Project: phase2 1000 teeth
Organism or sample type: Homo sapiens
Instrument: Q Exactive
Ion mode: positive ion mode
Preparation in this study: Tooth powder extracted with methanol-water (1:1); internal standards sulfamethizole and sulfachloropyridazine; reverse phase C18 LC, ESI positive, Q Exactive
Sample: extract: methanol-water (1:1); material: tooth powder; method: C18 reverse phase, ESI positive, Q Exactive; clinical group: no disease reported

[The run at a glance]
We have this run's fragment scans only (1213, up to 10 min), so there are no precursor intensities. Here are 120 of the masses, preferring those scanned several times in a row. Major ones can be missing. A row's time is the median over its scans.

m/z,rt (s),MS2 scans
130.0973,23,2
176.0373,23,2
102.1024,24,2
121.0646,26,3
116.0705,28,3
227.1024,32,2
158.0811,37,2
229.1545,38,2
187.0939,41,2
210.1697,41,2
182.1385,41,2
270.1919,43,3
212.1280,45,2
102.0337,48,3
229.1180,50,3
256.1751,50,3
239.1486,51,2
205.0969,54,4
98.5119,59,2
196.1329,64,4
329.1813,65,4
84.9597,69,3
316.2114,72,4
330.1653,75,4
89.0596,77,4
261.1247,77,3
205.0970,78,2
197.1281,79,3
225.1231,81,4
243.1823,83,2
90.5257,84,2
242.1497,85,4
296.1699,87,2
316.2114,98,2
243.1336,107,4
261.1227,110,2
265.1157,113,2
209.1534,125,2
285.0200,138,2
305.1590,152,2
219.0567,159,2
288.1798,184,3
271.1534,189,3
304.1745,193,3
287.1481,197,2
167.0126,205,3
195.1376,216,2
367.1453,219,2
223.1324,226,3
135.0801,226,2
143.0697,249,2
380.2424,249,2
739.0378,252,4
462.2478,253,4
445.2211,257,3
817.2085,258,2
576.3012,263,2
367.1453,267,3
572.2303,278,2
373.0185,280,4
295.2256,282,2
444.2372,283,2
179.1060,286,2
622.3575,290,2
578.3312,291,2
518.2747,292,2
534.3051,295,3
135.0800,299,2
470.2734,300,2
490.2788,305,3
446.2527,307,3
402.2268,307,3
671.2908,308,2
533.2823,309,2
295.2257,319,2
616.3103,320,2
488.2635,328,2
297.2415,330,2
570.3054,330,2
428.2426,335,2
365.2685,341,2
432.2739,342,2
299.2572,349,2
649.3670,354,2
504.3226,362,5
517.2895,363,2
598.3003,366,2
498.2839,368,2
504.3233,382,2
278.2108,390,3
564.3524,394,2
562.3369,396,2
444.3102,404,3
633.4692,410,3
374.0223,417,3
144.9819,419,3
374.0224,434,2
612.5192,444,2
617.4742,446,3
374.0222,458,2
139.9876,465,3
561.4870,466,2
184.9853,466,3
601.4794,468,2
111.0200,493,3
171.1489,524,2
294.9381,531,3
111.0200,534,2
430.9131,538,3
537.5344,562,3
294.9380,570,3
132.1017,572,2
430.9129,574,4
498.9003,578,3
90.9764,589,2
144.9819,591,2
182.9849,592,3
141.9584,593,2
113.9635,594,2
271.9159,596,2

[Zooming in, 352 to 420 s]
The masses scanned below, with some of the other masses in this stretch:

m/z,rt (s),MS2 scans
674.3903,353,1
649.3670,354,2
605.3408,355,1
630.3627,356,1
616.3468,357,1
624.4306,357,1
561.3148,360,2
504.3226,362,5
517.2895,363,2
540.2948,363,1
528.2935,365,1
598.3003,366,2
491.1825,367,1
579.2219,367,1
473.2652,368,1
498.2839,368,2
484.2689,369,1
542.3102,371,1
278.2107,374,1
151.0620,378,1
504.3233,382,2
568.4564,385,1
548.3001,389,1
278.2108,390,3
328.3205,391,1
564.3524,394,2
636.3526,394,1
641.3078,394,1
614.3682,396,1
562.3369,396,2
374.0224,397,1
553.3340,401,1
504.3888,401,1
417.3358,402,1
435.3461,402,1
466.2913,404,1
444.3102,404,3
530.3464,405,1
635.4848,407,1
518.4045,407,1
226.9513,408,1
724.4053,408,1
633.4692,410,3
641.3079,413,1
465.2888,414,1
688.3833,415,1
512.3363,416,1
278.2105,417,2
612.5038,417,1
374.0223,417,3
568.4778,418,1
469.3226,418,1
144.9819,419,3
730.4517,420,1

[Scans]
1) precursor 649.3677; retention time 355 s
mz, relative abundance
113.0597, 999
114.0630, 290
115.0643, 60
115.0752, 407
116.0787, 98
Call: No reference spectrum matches. Formula: undetermined. Fragments with one fitting formula: 115.0752 C6H11O2+, 113.0597 C6H9O2+.

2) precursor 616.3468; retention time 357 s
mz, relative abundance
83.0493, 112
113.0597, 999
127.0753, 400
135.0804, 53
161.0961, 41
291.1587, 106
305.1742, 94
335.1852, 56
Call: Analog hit: a known compound | C=C(C)C(=O)OCCOCCOCCOc1ccc(C(C)(C)c2ccc(OCCOCCOCCOC(=O)C(=C)C)cc2)cc1 | [M+NH4]+ | delta -30.0106 | -CH2O. Formula C34H46O9, [M+NH4]+. The scaffold is a hypothesis.
Fragment ions: m/z 335.1852 C19H27O5+ | m/z 305.1742 C18H25O4+ | m/z 291.1587 C17H23O4+ | m/z 161.0961 C11H13O+ | m/z 135.0804 C9H11O+ | m/z 127.0753 C7H11O2+ | m/z 113.0597 C6H9O2+ | m/z 83.0493 C5H7O+

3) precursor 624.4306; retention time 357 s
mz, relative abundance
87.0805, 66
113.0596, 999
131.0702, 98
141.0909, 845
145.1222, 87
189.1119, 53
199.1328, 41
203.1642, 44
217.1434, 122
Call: Best ion formula, uncertain: C29H63NNaO11+. Another ion of the same compound would help confirm this.
Fragment ions: m/z 217.1434 C11H21O4+ | m/z 203.1642 C11H23O3+ | m/z 199.1328 C11H19O3+ | m/z 189.1119 C9H17O4+ | m/z 145.1222 C8H17O2+ | m/z 141.0909 C8H13O2+ | m/z 131.0702 C6H11O3+ | m/z 113.0596 C6H9O2+ | m/z 87.0805 C5H11O+

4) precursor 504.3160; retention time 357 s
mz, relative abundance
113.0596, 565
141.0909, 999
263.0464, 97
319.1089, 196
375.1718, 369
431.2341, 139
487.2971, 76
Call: Best ion formula, uncertain: C25H46NO9+.
Fragment ions: m/z 141.0909 C8H13O2+ | m/z 113.0596 C6H9O2+

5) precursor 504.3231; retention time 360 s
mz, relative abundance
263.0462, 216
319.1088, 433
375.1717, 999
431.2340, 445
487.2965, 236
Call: [M+NH4]+ of C29H43O4P; best candidate, uncertain: CC(C)(C)c1cc2c(c(C(C)(C)C)c1)OP(=O)(O)Oc1c(cc(C(C)(C)C)cc1C(C)(C)C)C2.
Fragment ions: m/z 487.2965 C29H44O4P+ loss of NH3 | m/z 431.2340 C25H36O4P+ loss of C4H11N | m/z 375.1717 C21H28O4P+ loss of C8H19N | m/z 319.1088 C17H20O4P+ loss of C12H27N | m/z 263.0462 C13H12O4P+
Chance of each structure for C29H43O4P [M+NH4]+: CC(C)(C)c1cc2c(c(C(C)(C)C)c1)OP(=O)(O)Oc1c(cc(C(C)(C)C)cc1C(C)(C)C)C2, p=63% | something else, p=37%

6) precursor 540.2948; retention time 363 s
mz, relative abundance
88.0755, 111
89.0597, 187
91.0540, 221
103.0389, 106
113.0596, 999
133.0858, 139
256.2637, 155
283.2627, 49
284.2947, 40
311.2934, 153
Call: Best ion formula, uncertain: C31H42NO7+.
Fragment ions: m/z 283.2627 C18H35O2+ | m/z 256.2637 C16H34NO+ | m/z 113.0596 C6H9O2+ | m/z 103.0389 C4H7O3+ | m/z 91.0540 C7H7+

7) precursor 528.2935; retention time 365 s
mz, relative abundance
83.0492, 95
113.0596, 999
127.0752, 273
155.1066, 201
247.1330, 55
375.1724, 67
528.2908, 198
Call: C30H42NO7+; most likely C30H38O7 as [M+NH4]+. No structure assigned. Likely class: Benzene and substituted derivatives.
Fragment ions: m/z 528.2908 precursor | m/z 247.1330 C15H19O3+ | m/z 155.1066 C9H15O2+ | m/z 127.0752 C7H11O2+ | m/z 113.0596 C6H9O2+ | m/z 83.0492 C5H7O+

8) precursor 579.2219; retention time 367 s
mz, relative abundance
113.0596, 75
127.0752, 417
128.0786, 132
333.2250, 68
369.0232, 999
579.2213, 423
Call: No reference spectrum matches. Formula: undetermined. Fragments with one fitting formula: 127.0752 C7H11O2+, 113.0596 C6H9O2+.

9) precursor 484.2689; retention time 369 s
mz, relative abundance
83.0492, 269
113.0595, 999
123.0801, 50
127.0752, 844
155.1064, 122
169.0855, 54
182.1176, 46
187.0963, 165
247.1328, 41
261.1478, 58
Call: C28H38NO6+; most likely C28H34O6 as [M+NH4]+. No structure assigned. Likely class: Benzene and substituted derivatives.
Fragment ions: m/z 261.1478 C16H21O3+ | m/z 247.1328 C15H19O3+ | m/z 187.0963 C9H15O4+ | m/z 182.1176 C10H16NO2+ | m/z 169.0855 C9H13O3+ | m/z 155.1064 C9H15O2+ | m/z 127.0752 C7H11O2+ | m/z 123.0801 C8H11O+ | m/z 113.0595 C6H9O2+ | m/z 83.0492 C5H7O+
Chance of each structure for C28H34O6 [M+NH4]+: C=C(C)C(=O)OCCOc1ccc(C(C)(C)c2ccc(OCCOC(=O)C(C)=CC)cc2)cc1 (in silico), p=19% | something else, p=81%

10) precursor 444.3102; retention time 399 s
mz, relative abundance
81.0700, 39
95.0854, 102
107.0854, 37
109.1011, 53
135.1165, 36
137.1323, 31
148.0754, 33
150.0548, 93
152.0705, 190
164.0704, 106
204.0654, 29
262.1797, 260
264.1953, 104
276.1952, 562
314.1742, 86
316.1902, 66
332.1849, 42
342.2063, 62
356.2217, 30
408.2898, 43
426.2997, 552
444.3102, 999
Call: Composition C27H42NO4+; not identified further.
Fragment ions: m/z 444.3102 precursor | m/z 426.2997 C27H40NO3+ loss of H2O | m/z 408.2898 C27H38NO2+ loss of 2 H2O | m/z 356.2217 C22H30NO3+ loss of C5H12O | m/z 342.2063 C21H28NO3+ loss of C6H14O | m/z 332.1849 C19H26NO4+ loss of C8H16 | m/z 316.1902 C19H26NO3+ loss of C8H16O | m/z 314.1742 C19H24NO3+ loss of C8H18O | m/z 276.1952 C17H26NO2+ loss of C10H16O2 | m/z 264.1953 C16H26NO2+ loss of C11H16O2 | m/z 262.1797 C16H24NO2+ loss of C11H18O2 | m/z 204.0654 C11H10NO3+ | m/z 164.0704 C9H10NO2+ | m/z 152.0705 C8H10NO2+ | m/z 150.0548 C8H8NO2+ | m/z 148.0754 C9H10NO+ | m/z 137.1323 C10H17+ | m/z 135.1165 C10H15+ | m/z 109.1011 C8H13+ | m/z 107.0854 C8H11+ | m/z 95.0854 C7H11+ | m/z 81.0700 C6H9+

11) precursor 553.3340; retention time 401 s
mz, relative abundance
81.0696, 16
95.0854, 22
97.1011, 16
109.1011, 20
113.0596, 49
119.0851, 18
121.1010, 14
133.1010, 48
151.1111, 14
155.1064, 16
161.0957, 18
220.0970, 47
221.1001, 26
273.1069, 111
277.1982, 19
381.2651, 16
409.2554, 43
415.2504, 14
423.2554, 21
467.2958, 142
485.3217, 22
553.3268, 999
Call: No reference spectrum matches. Formula: undetermined. Fragments with one fitting formula: 155.1064 C9H15O2+, 133.1010 C10H13+, 121.1010 C9H13+, 119.0851 C9H11+, 113.0596 C6H9O2+, 109.1011 C8H13+, 97.1011 C7H13+, 95.0854 C7H11+, 81.0696 C6H9+.

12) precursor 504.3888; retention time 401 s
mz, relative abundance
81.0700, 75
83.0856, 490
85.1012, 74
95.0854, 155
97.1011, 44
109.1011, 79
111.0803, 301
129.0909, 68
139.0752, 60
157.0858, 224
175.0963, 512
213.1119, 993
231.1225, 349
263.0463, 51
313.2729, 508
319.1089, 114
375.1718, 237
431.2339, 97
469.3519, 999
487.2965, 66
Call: C27H54NO7+; most likely C27H50O7 as [M+NH4]+. No structure assigned. Likely class: Glycerolipids.
Fragment ions: m/z 469.3519 C27H49O6+ loss of H2O + NH3 | m/z 313.2729 C19H37O3+ loss of C8H17NO4 | m/z 231.1225 C11H19O5+ | m/z 213.1119 C11H17O4+ | m/z 175.0963 C8H15O4+ | m/z 157.0858 C8H13O3+ | m/z 139.0752 C8H11O2+ | m/z 129.0909 C7H13O2+ | m/z 111.0803 C7H11O+ | m/z 109.1011 C8H13+ | m/z 97.1011 C7H13+ | m/z 95.0854 C7H11+ | m/z 85.1012 C6H13+ | m/z 83.0856 C6H11+ | m/z 81.0700 C6H9+

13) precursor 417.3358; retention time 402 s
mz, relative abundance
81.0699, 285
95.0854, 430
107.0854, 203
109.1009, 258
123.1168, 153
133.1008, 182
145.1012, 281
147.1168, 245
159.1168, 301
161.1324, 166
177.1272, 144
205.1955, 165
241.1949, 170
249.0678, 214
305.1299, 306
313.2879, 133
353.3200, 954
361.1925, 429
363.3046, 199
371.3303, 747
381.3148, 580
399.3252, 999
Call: C27H45O3+; most likely C27H44O3 as [M+H]+. No structure assigned. Likely class: Steroids and steroid derivatives.
Fragment ions: m/z 399.3252 C27H43O2+ loss of H2O | m/z 381.3148 C27H41O+ loss of 2 H2O | m/z 371.3303 C26H43O+ loss of CH2O2 | m/z 363.3046 C27H39+ loss of 3 H2O | m/z 353.3200 C26H41+ loss of CH2O2 + H2O | m/z 313.2879 C23H37+ loss of C4H8O3 | m/z 241.1949 C18H25+ loss of C9H20O3 | m/z 205.1955 C15H25+ | m/z 177.1272 C12H17O+ | m/z 161.1324 C12H17+ | m/z 159.1168 C12H15+ | m/z 147.1168 C11H15+ | m/z 145.1012 C11H13+ | m/z 133.1008 C10H13+ | m/z 123.1168 C9H15+ | m/z 109.1009 C8H13+ | m/z 107.0854 C8H11+ | m/z 95.0854 C7H11+ | m/z 81.0699 C6H9+

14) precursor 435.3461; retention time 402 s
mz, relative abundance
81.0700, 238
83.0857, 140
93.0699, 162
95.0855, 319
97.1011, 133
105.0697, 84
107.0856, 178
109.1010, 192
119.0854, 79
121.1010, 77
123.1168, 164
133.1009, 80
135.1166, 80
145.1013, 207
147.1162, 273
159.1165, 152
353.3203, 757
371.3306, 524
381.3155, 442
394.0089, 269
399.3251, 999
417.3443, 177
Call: C27H47O4+; most likely C27H46O4 as [M+H]+. No structure assigned.
Fragment ions: m/z 399.3251 C27H43O2+ loss of 2 H2O | m/z 381.3155 C27H41O+ loss of 3 H2O | m/z 371.3306 C26H43O+ loss of CH2O2 + H2O | m/z 353.3203 C26H41+ | m/z 159.1165 C12H15+ | m/z 147.1162 C11H15+ | m/z 145.1013 C11H13+ | m/z 135.1166 C10H15+ | m/z 133.1009 C10H13+ | m/z 123.1168 C9H15+ | m/z 121.1010 C9H13+ | m/z 119.0854 C9H11+ | m/z 109.1010 C8H13+ | m/z 107.0856 C8H11+ | m/z 105.0697 C8H9+ | m/z 97.1011 C7H13+ | m/z 95.0855 C7H11+ | m/z 93.0699 C7H9+ | m/z 83.0857 C6H11+ | m/z 81.0700 C6H9+

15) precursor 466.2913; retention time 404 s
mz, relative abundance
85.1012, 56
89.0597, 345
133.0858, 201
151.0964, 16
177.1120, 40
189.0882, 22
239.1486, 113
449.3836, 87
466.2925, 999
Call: Composition C27H41NNaO4+; not identified further. Another ion of the same compound would help confirm this.
Fragment ions: m/z 466.2925 precursor | m/z 189.0882 C10H14NaO2+ | m/z 151.0964 C6H15O4+ | m/z 85.1012 C6H13+

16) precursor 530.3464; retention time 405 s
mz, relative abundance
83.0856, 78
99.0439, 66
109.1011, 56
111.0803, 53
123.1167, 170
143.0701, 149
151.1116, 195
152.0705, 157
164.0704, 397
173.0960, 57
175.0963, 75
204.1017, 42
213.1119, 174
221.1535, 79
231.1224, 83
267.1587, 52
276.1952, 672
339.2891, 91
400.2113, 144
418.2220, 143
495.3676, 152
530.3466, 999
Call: Composition C31H48NO6+; not identified further.
Fragment ions: m/z 530.3466 precursor | m/z 418.2220 C23H32NO6+ loss of C8H16 | m/z 400.2113 C23H30NO5+ loss of C8H18O | m/z 339.2891 C21H39O3+ loss of C10H9NO3 | m/z 276.1952 C17H26NO2+ | m/z 267.1587 C15H23O4+ | m/z 231.1224 C11H19O5+ | m/z 221.1535 C14H21O2+ | m/z 213.1119 C11H17O4+ | m/z 204.1017 C12H14NO2+ | m/z 175.0963 C8H15O4+ | m/z 173.0960 C12H13O+ | m/z 164.0704 C9H10NO2+ | m/z 152.0705 C8H10NO2+ | m/z 151.1116 C10H15O+ | m/z 143.0701 C7H11O3+ | m/z 123.1167 C9H15+ | m/z 111.0803 C7H11O+ | m/z 109.1011 C8H13+ | m/z 99.0439 C5H7O2+ | m/z 83.0856 C6H11+

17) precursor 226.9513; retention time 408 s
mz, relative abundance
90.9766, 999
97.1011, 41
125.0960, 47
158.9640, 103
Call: Likely salt cluster ion.

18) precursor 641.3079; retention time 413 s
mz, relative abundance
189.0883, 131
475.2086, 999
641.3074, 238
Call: Best ion formula, uncertain: C37H46NaO8+. Another ion of the same compound would help confirm this.
Fragment ions: m/z 641.3074 precursor | m/z 189.0883 C10H14NaO2+

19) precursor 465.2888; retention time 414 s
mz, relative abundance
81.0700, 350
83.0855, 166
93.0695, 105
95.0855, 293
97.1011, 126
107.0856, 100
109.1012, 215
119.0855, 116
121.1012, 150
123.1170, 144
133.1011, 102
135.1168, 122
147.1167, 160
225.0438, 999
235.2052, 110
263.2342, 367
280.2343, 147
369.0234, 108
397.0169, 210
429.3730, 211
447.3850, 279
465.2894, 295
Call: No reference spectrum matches. Formula: undetermined. Fragments with one fitting formula: 147.1167 C11H15+, 135.1168 C10H15+, 133.1011 C10H13+, 123.1170 C9H15+, 121.1012 C9H13+, 119.0855 C9H11+, 109.1012 C8H13+, 107.0856 C8H11+, 97.1011 C7H13+, 95.0855 C7H11+, 93.0695 C7H9+, 83.0855 C6H11+, 81.0700 C6H9+.

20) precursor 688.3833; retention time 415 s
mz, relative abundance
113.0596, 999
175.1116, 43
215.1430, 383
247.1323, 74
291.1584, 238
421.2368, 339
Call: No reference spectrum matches. Tentative formulas, best first: C41H54NO8+, score 0.39. Fragments with one fitting formula: 113.0596 C6H9O2+.

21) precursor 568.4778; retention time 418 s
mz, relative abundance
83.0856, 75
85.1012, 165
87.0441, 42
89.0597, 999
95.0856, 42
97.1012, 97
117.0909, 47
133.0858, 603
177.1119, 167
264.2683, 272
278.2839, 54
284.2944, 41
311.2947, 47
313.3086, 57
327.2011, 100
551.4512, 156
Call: Composition C30H66NO8+; not identified further. Likely class: Organooxygen compounds.
Fragment ions: m/z 551.4512 C30H63O8+ loss of NH3 | m/z 327.2011 C14H31O8+ | m/z 311.2947 C20H39O2+ | m/z 284.2944 C18H38NO+ | m/z 278.2839 C19H36N+ | m/z 264.2683 C18H34N+ | m/z 117.0909 C6H13O2+ | m/z 97.1012 C7H13+ | m/z 95.0856 C7H11+ | m/z 87.0441 C4H7O2+ | m/z 85.1012 C6H13+ | m/z 83.0856 C6H11+

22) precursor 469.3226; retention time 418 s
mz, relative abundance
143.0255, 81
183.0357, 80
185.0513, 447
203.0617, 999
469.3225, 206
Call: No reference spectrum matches. Tentative formulas, best first: C30H46O2P+, score 0.12.

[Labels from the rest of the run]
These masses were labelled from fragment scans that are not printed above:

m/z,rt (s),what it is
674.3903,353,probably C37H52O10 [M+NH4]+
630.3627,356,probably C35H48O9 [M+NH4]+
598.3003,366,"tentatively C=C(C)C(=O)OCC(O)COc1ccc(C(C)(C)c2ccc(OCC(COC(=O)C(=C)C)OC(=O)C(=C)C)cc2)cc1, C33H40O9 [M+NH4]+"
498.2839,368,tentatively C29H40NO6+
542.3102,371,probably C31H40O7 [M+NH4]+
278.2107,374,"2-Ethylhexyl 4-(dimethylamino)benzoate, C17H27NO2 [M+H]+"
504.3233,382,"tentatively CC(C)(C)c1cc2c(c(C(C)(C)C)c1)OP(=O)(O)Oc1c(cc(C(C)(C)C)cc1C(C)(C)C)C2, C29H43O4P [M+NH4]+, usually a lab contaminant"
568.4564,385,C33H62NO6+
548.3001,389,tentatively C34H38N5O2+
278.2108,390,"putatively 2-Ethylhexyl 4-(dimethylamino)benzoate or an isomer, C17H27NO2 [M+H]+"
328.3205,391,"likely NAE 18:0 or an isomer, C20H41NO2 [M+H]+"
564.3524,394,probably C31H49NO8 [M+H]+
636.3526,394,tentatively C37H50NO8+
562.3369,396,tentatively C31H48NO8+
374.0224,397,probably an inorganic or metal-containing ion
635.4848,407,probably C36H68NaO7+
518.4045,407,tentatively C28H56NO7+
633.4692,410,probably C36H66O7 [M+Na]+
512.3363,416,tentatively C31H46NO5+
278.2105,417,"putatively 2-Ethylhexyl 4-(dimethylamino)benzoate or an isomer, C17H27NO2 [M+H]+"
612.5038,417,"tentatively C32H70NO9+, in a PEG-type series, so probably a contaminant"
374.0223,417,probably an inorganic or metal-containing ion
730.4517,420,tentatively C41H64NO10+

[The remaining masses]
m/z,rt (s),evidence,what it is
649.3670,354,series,"likely a PEG-type polymer or detergent, in a series with steps of C2H4O"
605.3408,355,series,"likely a PEG-type polymer or detergent, in a series with steps of C2H4O"
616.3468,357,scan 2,probably C34H46O9 [M+NH4]+
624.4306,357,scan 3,tentatively C29H63NNaO11+
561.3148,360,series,"likely a PEG-type polymer or detergent, in a series with steps of C2H4O"
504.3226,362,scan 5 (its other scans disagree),"tentatively CC(C)(C)c1cc2c(c(C(C)(C)C)c1)OP(=O)(O)Oc1c(cc(C(C)(C)C)cc1C(C)(C)C)C2, C29H43O4P [M+NH4]+, usually a lab contaminant"
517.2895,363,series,"likely a PEG-type polymer or detergent, in a series with steps of C2H4O"
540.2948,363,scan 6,tentatively C31H42NO7+
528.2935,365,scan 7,probably C30H38O7 [M+NH4]+
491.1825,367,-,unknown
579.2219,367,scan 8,unknown
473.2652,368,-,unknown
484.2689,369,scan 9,probably C28H34O6 [M+NH4]+
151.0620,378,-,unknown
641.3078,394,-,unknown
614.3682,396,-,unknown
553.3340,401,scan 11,unknown
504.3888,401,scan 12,probably C27H50O7 [M+NH4]+
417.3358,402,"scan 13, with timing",probably [M+H-H2O]+ of the molecule that gives 435.3461 (C27H46O4)
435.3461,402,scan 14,probably C27H46O4 [M+H]+
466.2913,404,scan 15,probably C27H41NNaO4+
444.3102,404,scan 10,C27H42NO4+
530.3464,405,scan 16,C31H48NO6+
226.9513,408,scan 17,probably a salt cluster ion
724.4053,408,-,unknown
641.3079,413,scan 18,tentatively C37H46NaO8+
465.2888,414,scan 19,unknown
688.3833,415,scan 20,unknown
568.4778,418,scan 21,"C30H66NO8+, in a PEG-type series, so probably a contaminant"
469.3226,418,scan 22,unknown
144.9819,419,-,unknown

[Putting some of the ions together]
- At 402 s, 2 masses probably come from one molecule, C27H46O4: 435.3461 [M+H]+ and 417.3358 [M+H-H2O]+.